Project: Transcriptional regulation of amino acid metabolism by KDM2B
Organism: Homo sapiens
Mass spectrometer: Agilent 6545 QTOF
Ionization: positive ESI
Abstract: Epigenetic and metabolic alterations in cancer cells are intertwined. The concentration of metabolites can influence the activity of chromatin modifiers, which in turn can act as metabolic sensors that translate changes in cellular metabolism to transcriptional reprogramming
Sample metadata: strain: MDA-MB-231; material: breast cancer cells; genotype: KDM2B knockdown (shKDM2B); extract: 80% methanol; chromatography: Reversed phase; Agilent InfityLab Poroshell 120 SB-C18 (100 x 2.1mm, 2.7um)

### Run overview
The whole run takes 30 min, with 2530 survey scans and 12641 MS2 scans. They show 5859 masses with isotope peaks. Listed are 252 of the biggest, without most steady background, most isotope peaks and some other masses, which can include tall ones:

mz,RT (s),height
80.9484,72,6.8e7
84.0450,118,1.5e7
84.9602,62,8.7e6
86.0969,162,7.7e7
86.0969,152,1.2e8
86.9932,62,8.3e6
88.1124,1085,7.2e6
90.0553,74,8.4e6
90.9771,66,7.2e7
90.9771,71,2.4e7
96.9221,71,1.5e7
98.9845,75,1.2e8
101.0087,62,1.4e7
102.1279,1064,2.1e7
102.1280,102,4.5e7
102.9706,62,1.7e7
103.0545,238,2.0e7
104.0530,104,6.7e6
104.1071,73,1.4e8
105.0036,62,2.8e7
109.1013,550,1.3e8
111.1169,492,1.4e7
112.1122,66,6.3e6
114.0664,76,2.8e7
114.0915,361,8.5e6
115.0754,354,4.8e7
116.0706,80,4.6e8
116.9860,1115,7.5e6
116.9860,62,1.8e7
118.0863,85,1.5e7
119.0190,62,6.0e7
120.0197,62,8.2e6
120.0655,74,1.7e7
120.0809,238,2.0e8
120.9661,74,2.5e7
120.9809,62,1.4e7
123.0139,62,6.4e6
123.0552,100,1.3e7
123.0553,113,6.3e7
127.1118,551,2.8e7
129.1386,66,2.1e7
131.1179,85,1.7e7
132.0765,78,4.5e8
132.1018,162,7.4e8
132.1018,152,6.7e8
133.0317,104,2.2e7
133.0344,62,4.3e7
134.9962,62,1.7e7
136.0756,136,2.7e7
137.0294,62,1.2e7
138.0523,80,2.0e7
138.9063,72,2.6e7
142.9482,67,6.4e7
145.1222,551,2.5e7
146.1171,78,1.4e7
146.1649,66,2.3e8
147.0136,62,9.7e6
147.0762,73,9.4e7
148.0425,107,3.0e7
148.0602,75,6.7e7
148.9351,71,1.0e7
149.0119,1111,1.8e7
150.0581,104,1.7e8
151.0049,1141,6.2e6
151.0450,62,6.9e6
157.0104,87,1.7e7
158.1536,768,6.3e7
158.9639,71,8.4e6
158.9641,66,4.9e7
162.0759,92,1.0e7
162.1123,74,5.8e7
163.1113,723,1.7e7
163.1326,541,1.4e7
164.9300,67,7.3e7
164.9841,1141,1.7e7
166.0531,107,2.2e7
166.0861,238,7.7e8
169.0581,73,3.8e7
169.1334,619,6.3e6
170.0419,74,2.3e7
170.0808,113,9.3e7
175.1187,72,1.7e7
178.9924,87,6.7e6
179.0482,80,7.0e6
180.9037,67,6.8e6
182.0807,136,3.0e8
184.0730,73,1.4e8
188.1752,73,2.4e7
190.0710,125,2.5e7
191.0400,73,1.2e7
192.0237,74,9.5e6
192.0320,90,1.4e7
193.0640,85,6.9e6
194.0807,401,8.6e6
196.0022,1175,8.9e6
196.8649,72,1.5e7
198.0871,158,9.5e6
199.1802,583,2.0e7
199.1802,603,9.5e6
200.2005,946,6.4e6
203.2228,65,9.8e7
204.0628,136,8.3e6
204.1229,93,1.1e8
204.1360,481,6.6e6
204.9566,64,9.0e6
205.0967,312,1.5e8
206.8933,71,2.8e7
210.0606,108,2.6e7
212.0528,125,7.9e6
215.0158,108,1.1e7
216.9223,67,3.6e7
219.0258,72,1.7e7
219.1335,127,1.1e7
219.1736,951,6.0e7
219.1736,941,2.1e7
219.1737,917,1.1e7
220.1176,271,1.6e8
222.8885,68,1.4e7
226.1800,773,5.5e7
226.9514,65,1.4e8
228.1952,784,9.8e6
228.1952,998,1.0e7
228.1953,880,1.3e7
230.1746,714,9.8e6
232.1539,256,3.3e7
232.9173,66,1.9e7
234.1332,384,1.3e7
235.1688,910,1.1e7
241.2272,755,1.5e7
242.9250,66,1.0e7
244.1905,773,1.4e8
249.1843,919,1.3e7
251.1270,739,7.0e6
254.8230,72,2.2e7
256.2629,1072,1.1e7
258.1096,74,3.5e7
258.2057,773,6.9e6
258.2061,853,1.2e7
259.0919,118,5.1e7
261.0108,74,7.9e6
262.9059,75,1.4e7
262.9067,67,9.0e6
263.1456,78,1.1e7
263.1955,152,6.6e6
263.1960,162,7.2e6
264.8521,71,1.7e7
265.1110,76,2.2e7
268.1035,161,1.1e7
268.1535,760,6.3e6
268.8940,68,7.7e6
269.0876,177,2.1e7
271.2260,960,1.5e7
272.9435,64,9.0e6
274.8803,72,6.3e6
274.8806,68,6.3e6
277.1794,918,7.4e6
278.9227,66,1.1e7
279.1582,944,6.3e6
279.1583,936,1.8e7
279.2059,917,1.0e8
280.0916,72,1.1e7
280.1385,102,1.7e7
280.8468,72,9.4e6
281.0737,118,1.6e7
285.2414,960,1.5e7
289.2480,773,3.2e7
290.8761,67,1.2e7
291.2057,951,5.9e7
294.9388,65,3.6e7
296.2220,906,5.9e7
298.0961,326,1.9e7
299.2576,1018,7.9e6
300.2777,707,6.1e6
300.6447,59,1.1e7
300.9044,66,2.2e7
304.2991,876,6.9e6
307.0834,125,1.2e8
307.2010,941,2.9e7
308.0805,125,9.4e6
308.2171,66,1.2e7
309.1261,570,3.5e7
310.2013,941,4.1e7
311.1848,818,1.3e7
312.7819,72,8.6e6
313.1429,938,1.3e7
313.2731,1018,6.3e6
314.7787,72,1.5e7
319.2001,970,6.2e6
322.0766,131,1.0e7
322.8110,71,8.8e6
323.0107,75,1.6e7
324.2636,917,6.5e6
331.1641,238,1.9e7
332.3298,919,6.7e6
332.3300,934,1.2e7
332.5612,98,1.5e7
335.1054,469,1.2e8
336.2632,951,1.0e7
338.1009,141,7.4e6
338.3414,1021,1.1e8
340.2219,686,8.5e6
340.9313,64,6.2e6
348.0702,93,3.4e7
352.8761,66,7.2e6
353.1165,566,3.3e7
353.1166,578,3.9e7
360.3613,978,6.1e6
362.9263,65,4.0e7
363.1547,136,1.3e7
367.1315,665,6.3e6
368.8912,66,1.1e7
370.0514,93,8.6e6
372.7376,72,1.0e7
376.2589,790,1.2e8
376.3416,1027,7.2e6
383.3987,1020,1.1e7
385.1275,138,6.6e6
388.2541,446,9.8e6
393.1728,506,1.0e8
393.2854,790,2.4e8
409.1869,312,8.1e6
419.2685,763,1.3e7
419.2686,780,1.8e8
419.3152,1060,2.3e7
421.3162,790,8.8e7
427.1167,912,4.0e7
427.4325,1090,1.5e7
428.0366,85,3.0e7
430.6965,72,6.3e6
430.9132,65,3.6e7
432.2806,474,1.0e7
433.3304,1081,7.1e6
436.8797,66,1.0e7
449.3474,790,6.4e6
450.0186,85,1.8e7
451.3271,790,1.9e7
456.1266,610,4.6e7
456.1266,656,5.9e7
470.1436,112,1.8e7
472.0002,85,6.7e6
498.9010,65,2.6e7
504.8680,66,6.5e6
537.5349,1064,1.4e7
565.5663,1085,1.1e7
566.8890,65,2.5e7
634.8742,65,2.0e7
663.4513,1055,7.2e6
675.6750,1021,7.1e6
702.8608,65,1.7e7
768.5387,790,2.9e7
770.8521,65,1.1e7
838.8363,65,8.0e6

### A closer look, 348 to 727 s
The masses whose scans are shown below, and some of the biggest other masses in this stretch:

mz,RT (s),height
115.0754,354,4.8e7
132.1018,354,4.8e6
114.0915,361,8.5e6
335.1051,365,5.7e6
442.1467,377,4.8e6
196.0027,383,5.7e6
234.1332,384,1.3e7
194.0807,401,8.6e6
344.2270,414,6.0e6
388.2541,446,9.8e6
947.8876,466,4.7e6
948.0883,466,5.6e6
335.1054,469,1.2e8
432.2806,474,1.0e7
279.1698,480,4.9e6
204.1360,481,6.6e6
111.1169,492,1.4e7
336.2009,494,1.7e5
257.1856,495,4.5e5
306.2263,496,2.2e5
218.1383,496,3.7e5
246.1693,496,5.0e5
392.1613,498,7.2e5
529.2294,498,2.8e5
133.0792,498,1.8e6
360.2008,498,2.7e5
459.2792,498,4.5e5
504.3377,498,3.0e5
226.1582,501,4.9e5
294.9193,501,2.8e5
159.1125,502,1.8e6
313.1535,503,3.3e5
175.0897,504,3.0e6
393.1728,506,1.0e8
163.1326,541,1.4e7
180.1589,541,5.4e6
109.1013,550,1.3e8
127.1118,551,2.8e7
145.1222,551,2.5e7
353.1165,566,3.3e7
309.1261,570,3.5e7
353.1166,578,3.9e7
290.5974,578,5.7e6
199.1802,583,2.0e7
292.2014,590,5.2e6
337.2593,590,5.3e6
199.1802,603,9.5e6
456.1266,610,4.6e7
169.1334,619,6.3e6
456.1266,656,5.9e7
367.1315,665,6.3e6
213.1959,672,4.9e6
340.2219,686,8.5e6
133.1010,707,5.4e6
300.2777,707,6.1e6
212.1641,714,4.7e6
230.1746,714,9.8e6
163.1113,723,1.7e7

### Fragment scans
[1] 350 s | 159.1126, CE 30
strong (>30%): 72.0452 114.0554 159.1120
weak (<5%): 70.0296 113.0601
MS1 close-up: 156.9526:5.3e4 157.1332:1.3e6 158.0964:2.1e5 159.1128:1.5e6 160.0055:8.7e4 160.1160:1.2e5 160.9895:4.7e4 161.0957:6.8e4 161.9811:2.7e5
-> Tentatively N,N-dimethylmorpholine-4-carboxamide, CN(C)C(=O)N1CCOCC1 or a related isomer (C7H14N2O2, [M+H]+). Estimated probability 0.51.
Peak assignments: 72.0452 C3H6NO+ (loss of C4H9NO); 114.0554 C5H8NO2+ (loss of C2H7N); 159.1120 precursor
Structure candidates for C7H14N2O2 [M+H]+, most likely first: N,N-dimethylmorpholine-4-carboxamide, CN(C)C(=O)N1CCOCC1: 0.40; none of these: 0.60

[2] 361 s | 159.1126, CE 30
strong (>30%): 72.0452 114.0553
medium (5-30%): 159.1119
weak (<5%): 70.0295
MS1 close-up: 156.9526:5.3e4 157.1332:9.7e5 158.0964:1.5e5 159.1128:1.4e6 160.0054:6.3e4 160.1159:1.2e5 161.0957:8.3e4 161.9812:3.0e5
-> Tentatively N,N-dimethylmorpholine-4-carboxamide, CN(C)C(=O)N1CCOCC1 or a related isomer (C7H14N2O2, [M+H]+). Estimated probability 0.51.
Peak assignments: 72.0452 C3H6NO+ (loss of C4H9NO); 114.0553 C5H8NO2+ (loss of C2H7N); 159.1119 precursor
Structure candidates for C7H14N2O2 [M+H]+, most likely first: N,N-dimethylmorpholine-4-carboxamide, CN(C)C(=O)N1CCOCC1: 0.40; none of these: 0.60

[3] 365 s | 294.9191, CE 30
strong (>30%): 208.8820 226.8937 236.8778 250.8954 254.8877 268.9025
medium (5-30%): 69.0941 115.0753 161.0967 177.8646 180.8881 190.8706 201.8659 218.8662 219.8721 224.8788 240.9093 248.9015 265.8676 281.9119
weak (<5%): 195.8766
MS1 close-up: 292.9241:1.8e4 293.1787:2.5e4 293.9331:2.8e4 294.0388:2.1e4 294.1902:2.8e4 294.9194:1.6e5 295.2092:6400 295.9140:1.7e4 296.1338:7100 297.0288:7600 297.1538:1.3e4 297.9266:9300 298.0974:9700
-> Reads as inorganic or metal-containing ion. Estimated probability 0.80.

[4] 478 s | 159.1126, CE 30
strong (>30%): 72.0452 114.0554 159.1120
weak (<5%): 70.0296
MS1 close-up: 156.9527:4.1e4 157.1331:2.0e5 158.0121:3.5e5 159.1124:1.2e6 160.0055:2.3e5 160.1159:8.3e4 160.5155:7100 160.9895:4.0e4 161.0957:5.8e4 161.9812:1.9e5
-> Tentatively N,N-dimethylmorpholine-4-carboxamide, CN(C)C(=O)N1CCOCC1 or a related isomer (C7H14N2O2, [M+H]+). Estimated probability 0.51.
Peak assignments: 72.0452 C3H6NO+ (loss of C4H9NO); 114.0554 C5H8NO2+ (loss of C2H7N); 159.1120 precursor
Structure candidates for C7H14N2O2 [M+H]+, most likely first: N,N-dimethylmorpholine-4-carboxamide, CN(C)C(=O)N1CCOCC1: 0.40; none of these: 0.60

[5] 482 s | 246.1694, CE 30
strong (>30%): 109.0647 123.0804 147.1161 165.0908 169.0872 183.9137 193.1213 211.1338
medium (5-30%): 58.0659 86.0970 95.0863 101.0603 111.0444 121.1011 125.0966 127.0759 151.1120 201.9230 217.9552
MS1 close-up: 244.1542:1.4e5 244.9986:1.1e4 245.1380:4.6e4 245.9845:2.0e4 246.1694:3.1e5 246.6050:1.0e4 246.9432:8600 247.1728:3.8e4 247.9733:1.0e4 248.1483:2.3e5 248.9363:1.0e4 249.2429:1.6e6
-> Composition C12H24NO4+; not identified further. Estimated probability 0.99.
Peak assignments: 95.0863 C7H11+ (loss of C5H13NO4); 101.0603 C5H9O2+ (loss of C7H15NO2); 109.0647 C7H9O+; 111.0444 C6H7O2+; 121.1011 C9H13+; 123.0804 C8H11O+; 125.0966 C8H13O+ (loss of C4H11NO3); 127.0759 C7H11O2+ (loss of C5H13NO2); 151.1120 C10H15O+; 165.0908 C10H13O2+; 169.0872 C9H13O3+; 211.1338 C12H19O3+ (loss of H2O + NH3)

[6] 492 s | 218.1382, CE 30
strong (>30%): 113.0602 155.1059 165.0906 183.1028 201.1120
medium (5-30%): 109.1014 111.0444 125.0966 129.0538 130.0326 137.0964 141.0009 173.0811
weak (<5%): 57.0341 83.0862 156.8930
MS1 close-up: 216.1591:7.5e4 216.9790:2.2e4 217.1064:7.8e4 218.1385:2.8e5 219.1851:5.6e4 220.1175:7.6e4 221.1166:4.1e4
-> Likely formula C10H16O4 ([M+NH4]+, ion C10H20NO4+). Estimated probability 0.97.
Peak assignments: 57.0341 C3H5O+ (loss of C7H15NO3); 83.0862 C6H11+ (loss of C4H9NO4); 109.1014 C8H13+ (loss of C2H7NO4); 111.0444 C6H7O2+; 113.0602 C6H9O2+ (loss of C4H11NO2); 125.0966 C8H13O+ (loss of C2H7NO3); 137.0964 C9H13O+; 173.0811 C8H13O4+ (loss of C2H7N); 183.1028 C10H15O3+ (loss of H2O + NH3); 201.1120 C10H17O4+ (loss of NH3)

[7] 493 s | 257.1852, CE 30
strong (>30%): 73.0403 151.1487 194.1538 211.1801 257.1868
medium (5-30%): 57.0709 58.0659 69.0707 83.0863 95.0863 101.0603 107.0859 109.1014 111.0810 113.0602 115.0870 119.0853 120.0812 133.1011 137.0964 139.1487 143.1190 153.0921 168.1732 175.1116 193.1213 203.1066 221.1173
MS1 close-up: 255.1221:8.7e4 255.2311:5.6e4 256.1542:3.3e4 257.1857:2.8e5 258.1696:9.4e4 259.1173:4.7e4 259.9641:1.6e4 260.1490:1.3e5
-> Likely formula C13H24N2O3 ([M+H]+, ion C13H25N2O3+). Estimated probability 0.81.
Peak assignments: 57.0709 C4H9+; 58.0659 C3H8N+ (loss of C10H17NO3); 69.0707 C5H9+ (loss of C8H16N2O3); 73.0403 C2H5N2O+ (loss of C11H20O2); 83.0863 C6H11+ (loss of C7H14N2O3); 95.0863 C7H11+ (loss of C6H14N2O3); 101.0603 C5H9O2+ (loss of C8H16N2O); 107.0859 C8H11+ (loss of C5H14N2O3); 109.1014 C8H13+ (loss of C5H12N2O3); 111.0810 C7H11O+ (loss of C6H14N2O2); 113.0602 C6H9O2+ (loss of C7H16N2O); 115.0870 C5H11N2O+ (loss of C8H14O2); 119.0853 C9H11+; 120.0812 C8H10N+; 133.1011 C10H13+; 137.0964 C9H13O+ (loss of C4H12N2O2); 139.1487 C10H19+ (loss of C3H6N2O3); 143.1190 C7H15N2O+ (loss of C6H10O2); 151.1487 C11H19+ (loss of C2H6N2O3); 153.0921 C9H13O2+ (loss of C4H12N2O); 175.1116 C12H15O+; 194.1538 C12H20NO+ (loss of CH5NO2); 257.1868 precursor

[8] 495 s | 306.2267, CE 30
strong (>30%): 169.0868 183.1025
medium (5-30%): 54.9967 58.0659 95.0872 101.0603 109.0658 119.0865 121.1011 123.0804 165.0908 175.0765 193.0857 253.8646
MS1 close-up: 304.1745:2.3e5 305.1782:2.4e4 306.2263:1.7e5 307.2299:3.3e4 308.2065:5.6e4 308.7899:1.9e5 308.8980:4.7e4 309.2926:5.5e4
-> Tentative formulas, best first: C15H32NO5+, score 0.50. Assuming C15H32NO5+: peaks explained: 165.0908 C10H13O2+, 123.0804 C8H11O+, 121.1011 C9H13+, 119.0865 C9H11+, 109.0658 C7H9O+, 101.0603 C5H9O2+. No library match.

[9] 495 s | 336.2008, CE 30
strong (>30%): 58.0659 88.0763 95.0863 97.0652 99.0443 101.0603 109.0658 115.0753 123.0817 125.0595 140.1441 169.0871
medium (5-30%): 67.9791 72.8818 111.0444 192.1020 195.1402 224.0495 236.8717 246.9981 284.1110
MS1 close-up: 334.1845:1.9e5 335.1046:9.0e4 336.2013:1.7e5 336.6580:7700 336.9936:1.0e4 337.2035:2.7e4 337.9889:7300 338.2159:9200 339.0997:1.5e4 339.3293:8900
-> Composition C15H30NO7+; not identified further. Estimated probability 0.94.
Peak assignments: 95.0863 C7H11+; 97.0652 C6H9O+; 99.0443 C5H7O2+; 101.0603 C5H9O2+; 109.0658 C7H9O+; 111.0444 C6H7O2+; 115.0753 C6H11O2+; 123.0817 C8H11O+; 125.0595 C7H9O2+; 169.0871 C9H13O3+

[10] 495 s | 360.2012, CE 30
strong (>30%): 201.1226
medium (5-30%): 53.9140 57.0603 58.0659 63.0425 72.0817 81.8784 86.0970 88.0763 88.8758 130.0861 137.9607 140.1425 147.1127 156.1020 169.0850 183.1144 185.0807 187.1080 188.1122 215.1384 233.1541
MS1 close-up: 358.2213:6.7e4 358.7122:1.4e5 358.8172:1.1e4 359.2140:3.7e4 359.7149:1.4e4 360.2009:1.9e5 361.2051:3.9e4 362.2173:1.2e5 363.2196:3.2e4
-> Best ion formula, uncertain: C17H30NO7+. This scan alone may not settle the call.

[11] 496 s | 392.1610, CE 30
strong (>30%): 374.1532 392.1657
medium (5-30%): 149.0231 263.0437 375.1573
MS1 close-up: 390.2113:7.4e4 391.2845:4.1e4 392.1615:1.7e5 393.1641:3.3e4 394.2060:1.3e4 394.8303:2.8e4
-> Best ion formula, uncertain: C21H27ClNO4+. The call may need more than this one scan. Estimated probability 0.56.
Peak assignments: 149.0231 C8H5O3+; 374.1532 C21H25ClNO3+ (loss of H2O); 392.1657 precursor

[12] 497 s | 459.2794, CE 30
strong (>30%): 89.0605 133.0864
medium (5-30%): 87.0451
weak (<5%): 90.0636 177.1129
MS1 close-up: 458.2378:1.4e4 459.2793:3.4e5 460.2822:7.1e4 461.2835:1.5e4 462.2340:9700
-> C20H42O11, seen as [M+H]+; assigned to decaethylene glycol, OCCOCCOCCOCCOCCOCCOCCOCCOCCOCCO. Estimated probability 0.91.
Peak assignments: 87.0451 C4H7O2+; 89.0605 C4H9O2+ from *CCOCCO; 133.0864 C6H13O3+ from *CCOCCOCCO; 177.1129 C8H17O4+ from *CCOCCOCCOCCO
Structure candidates for C20H42O11 [M+H]+, most likely first: decaethylene glycol, OCCOCCOCCOCCOCCOCCOCCOCCOCCOCCO: 0.91; none of these: 0.09

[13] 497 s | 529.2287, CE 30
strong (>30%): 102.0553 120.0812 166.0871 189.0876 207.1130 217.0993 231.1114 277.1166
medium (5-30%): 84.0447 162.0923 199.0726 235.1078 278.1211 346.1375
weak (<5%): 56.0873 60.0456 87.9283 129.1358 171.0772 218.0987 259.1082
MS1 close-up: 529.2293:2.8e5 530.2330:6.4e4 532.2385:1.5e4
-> Likely formula C26H32N4O8 ([M+H]+, ion C26H33N4O8+). Estimated probability 0.96.
Peak assignments: 60.0456 C2H6NO+; 84.0447 C4H6NO+; 102.0553 C4H8NO2+; 120.0812 C8H10N+; 162.0923 C10H12NO+; 166.0871 C9H12NO2+; 189.0876 C7H13N2O4+; 199.0726 C8H11N2O4+; 207.1130 C11H15N2O2+; 235.1078 C12H15N2O3+; 346.1375 C14H22N2O8+•
Structure candidates for C26H32N4O8 [M+H]+, most likely first: NC(Cc1ccccc1)C(=O)NC(CO)C(=O)NC(CCC(=O)O)C(=O)NC(Cc1ccccc1)C(=O)O (in silico): 0.07; NC(CCC(=O)O)C(=O)NC(Cc1ccccc1)C(=O)NC(CO)C(=O)NC(Cc1ccccc1)C(=O)O (in silico): 0.04; NC(Cc1ccccc1)C(=O)NC(CCC(=O)O)C(=O)NC(CO)C(=O)NC(Cc1ccccc1)C(=O)O (in silico): 0.03; none of these: 0.86

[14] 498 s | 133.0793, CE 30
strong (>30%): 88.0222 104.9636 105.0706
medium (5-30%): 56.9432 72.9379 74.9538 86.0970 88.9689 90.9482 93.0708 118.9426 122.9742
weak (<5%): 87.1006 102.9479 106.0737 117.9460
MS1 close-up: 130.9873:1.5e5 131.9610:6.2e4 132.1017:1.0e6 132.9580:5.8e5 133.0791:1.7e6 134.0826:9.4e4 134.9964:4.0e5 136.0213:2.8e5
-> Best ion formula, uncertain: C5H13N2S+. Much of the strong signal is not assigned to this ion.

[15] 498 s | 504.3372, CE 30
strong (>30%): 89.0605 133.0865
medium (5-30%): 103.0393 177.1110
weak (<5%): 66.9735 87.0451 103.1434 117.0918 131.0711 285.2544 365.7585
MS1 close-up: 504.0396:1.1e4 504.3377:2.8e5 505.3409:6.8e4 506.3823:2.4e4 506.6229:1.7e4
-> Tentatively CCOCCOCCOCCOCCOCCOCCOCCOCCOCCOCCO (C22H46O11, [M+NH4]+). Estimated probability 0.62. Likely class: Organooxygen compounds.
Peak assignments: 87.0451 C4H7O2+; 89.0605 C4H9O2+; 103.0393 C4H7O3+; 117.0918 C6H13O2+; 133.0865 C6H13O3+
Structure candidates for C22H46O11 [M+NH4]+, most likely first: CCOCCOCCOCCOCCOCCOCCOCCOCCOCCOCCO: 0.62; OCCOCCOCCOCCOCCCCOCCOCCOCCOCCOCCO: 0.03; none of these: 0.35

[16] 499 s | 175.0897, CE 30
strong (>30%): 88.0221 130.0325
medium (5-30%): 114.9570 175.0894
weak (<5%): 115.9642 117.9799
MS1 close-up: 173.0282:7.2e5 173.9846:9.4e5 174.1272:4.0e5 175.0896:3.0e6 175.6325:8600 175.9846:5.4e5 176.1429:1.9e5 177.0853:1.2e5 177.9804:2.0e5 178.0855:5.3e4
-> Likely formula C7H14N2OS ([M+H]+, ion C7H15N2OS+). Estimated probability 0.89.
Peak assignments: 88.0221 C3H6NS+ (loss of C4H9NO); 130.0325 C5H8NOS+ (loss of C2H7N); 175.0894 precursor
Structure candidates for C7H14N2OS [M+H]+, most likely first: N,N-dimethylmorpholine-4-carbothioamide, CN(C)C(=S)N1CCOCC1: 0.37; none of these: 0.63

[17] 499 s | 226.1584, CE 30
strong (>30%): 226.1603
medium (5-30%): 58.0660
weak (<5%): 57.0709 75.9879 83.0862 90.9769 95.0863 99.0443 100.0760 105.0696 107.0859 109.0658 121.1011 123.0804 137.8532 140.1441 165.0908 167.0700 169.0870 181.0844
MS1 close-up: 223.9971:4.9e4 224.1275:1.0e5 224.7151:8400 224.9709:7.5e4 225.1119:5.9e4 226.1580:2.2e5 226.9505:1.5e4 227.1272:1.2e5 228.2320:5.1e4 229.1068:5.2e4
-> Best ion formula, uncertain: C16H20N+.

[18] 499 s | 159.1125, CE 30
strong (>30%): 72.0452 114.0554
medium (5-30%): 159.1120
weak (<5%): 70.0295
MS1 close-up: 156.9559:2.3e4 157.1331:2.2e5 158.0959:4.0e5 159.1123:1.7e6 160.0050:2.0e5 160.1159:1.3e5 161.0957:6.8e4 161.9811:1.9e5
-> Tentatively N,N-dimethylmorpholine-4-carboxamide, CN(C)C(=O)N1CCOCC1 (C7H14N2O2, [M+H]+). Estimated probability 0.55.
Peak assignments: 72.0452 C3H6NO+ (loss of C4H9NO); 114.0554 C5H8NO2+ (loss of C2H7N); 159.1120 precursor
Structure candidates for C7H14N2O2 [M+H]+, most likely first: N,N-dimethylmorpholine-4-carboxamide, CN(C)C(=O)N1CCOCC1: 0.55; none of these: 0.45

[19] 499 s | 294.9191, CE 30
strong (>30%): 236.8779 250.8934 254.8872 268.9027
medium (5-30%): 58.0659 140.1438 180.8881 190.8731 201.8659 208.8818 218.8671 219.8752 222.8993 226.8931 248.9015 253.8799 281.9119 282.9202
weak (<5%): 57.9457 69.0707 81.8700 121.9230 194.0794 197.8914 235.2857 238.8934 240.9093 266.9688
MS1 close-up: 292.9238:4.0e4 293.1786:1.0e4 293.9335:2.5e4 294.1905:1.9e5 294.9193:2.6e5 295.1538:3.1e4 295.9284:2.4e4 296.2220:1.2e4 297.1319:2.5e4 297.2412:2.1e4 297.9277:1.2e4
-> Reads as inorganic or metal-containing ion. Estimated probability 0.80.

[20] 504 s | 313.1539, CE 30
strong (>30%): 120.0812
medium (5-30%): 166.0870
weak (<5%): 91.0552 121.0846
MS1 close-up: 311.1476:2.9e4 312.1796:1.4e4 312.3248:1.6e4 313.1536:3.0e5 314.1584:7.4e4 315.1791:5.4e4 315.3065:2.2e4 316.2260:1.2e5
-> Phe-Phe, NC(Cc1ccccc1)C(=O)NC(Cc1ccccc1)C(=O)O or a close isomer (C18H20N2O3, [M+H]+). Estimated probability 0.94.
Peak assignments: 91.0552 C7H7+; 120.0812 C8H10N+ (loss of C10H11NO3); 166.0870 C9H12NO2+ (loss of C9H9NO)

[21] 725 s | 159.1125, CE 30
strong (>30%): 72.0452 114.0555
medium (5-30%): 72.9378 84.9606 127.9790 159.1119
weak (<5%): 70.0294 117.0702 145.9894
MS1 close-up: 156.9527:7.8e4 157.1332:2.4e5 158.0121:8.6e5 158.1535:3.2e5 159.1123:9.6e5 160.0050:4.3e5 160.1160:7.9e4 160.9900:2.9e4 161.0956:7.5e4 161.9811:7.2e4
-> Tentatively N,N-dimethylmorpholine-4-carboxamide, CN(C)C(=O)N1CCOCC1 (C7H14N2O2, [M+H]+). Estimated probability 0.55.
Peak assignments: 72.0452 C3H6NO+ (loss of C4H9NO); 114.0555 C5H8NO2+ (loss of C2H7N); 159.1119 precursor
Structure candidates for C7H14N2O2 [M+H]+, most likely first: N,N-dimethylmorpholine-4-carboxamide, CN(C)C(=O)N1CCOCC1: 0.55; none of these: 0.45

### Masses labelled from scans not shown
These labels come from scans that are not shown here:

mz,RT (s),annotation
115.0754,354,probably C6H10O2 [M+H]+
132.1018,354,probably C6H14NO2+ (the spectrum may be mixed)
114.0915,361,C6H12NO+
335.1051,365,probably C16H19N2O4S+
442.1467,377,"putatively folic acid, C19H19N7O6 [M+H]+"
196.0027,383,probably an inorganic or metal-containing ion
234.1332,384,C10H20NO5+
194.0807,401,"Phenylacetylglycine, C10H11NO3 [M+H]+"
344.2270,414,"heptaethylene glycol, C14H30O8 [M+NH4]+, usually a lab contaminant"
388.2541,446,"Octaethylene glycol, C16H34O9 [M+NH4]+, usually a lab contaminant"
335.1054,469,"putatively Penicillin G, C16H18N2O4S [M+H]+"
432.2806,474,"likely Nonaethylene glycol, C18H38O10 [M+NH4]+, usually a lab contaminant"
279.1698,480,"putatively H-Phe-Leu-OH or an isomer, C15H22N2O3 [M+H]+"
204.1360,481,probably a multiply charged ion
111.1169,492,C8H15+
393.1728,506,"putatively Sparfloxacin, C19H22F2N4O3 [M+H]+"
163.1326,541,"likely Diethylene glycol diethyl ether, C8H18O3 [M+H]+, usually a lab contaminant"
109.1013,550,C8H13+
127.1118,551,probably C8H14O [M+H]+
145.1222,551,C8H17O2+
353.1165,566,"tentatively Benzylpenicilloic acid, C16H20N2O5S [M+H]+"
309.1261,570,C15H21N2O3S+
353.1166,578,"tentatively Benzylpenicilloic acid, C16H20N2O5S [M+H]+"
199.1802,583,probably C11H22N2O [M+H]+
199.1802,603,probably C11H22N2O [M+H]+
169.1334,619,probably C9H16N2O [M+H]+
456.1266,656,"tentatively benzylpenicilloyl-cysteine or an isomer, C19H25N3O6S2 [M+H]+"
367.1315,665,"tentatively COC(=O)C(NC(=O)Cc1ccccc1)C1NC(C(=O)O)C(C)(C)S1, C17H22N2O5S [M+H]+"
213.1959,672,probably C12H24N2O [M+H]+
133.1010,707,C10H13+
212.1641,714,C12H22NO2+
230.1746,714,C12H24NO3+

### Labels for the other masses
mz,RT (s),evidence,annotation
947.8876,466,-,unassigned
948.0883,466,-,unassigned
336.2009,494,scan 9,C15H30NO7+
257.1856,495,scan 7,probably C13H24N2O3 [M+H]+
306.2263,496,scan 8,unassigned
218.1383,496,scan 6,probably C10H16O4 [M+NH4]+
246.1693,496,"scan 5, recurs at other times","C12H24NO4+ (perhaps background, or a peak's tail)"
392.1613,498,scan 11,tentatively C21H27ClNO4+
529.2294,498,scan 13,probably C26H32N4O8 [M+H]+
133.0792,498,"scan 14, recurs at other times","tentatively C5H13N2S+ (the spectrum may be mixed) (perhaps background, or a peak's tail)"
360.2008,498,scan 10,tentatively C17H30NO7+
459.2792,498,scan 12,"decaethylene glycol, C20H42O11 [M+H]+, usually a lab contaminant"
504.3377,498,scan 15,"tentatively CCOCCOCCOCCOCCOCCOCCOCCOCCOCCOCCO, C22H46O11 [M+NH4]+, usually a lab contaminant"
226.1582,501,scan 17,tentatively C16H20N+
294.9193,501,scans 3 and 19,probably an inorganic or metal-containing ion
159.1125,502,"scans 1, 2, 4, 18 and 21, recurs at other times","tentatively N,N-dimethylmorpholine-4-carboxamide or an isomer, C7H14N2O2 [M+H]+ (perhaps background, or a peak's tail)"
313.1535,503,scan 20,"Phe-Phe or an isomer, C18H20N2O3 [M+H]+"
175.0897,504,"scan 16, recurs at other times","probably C7H14N2OS [M+H]+ (perhaps background, or a peak's tail)"
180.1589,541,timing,"probably [M+NH4]+ of the molecule that gives 163.1326 (likely Diethylene glycol diethyl ether), usually a lab contaminant"
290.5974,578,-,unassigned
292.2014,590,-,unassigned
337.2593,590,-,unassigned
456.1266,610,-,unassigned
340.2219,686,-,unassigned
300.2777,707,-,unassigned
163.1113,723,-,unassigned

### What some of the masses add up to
- At 541 s, 2 masses probably come from one molecule, likely Diethylene glycol diethyl ether (C8H18O3), usually a lab contaminant: 163.1326 [M+H]+ and 180.1589 [M+NH4]+.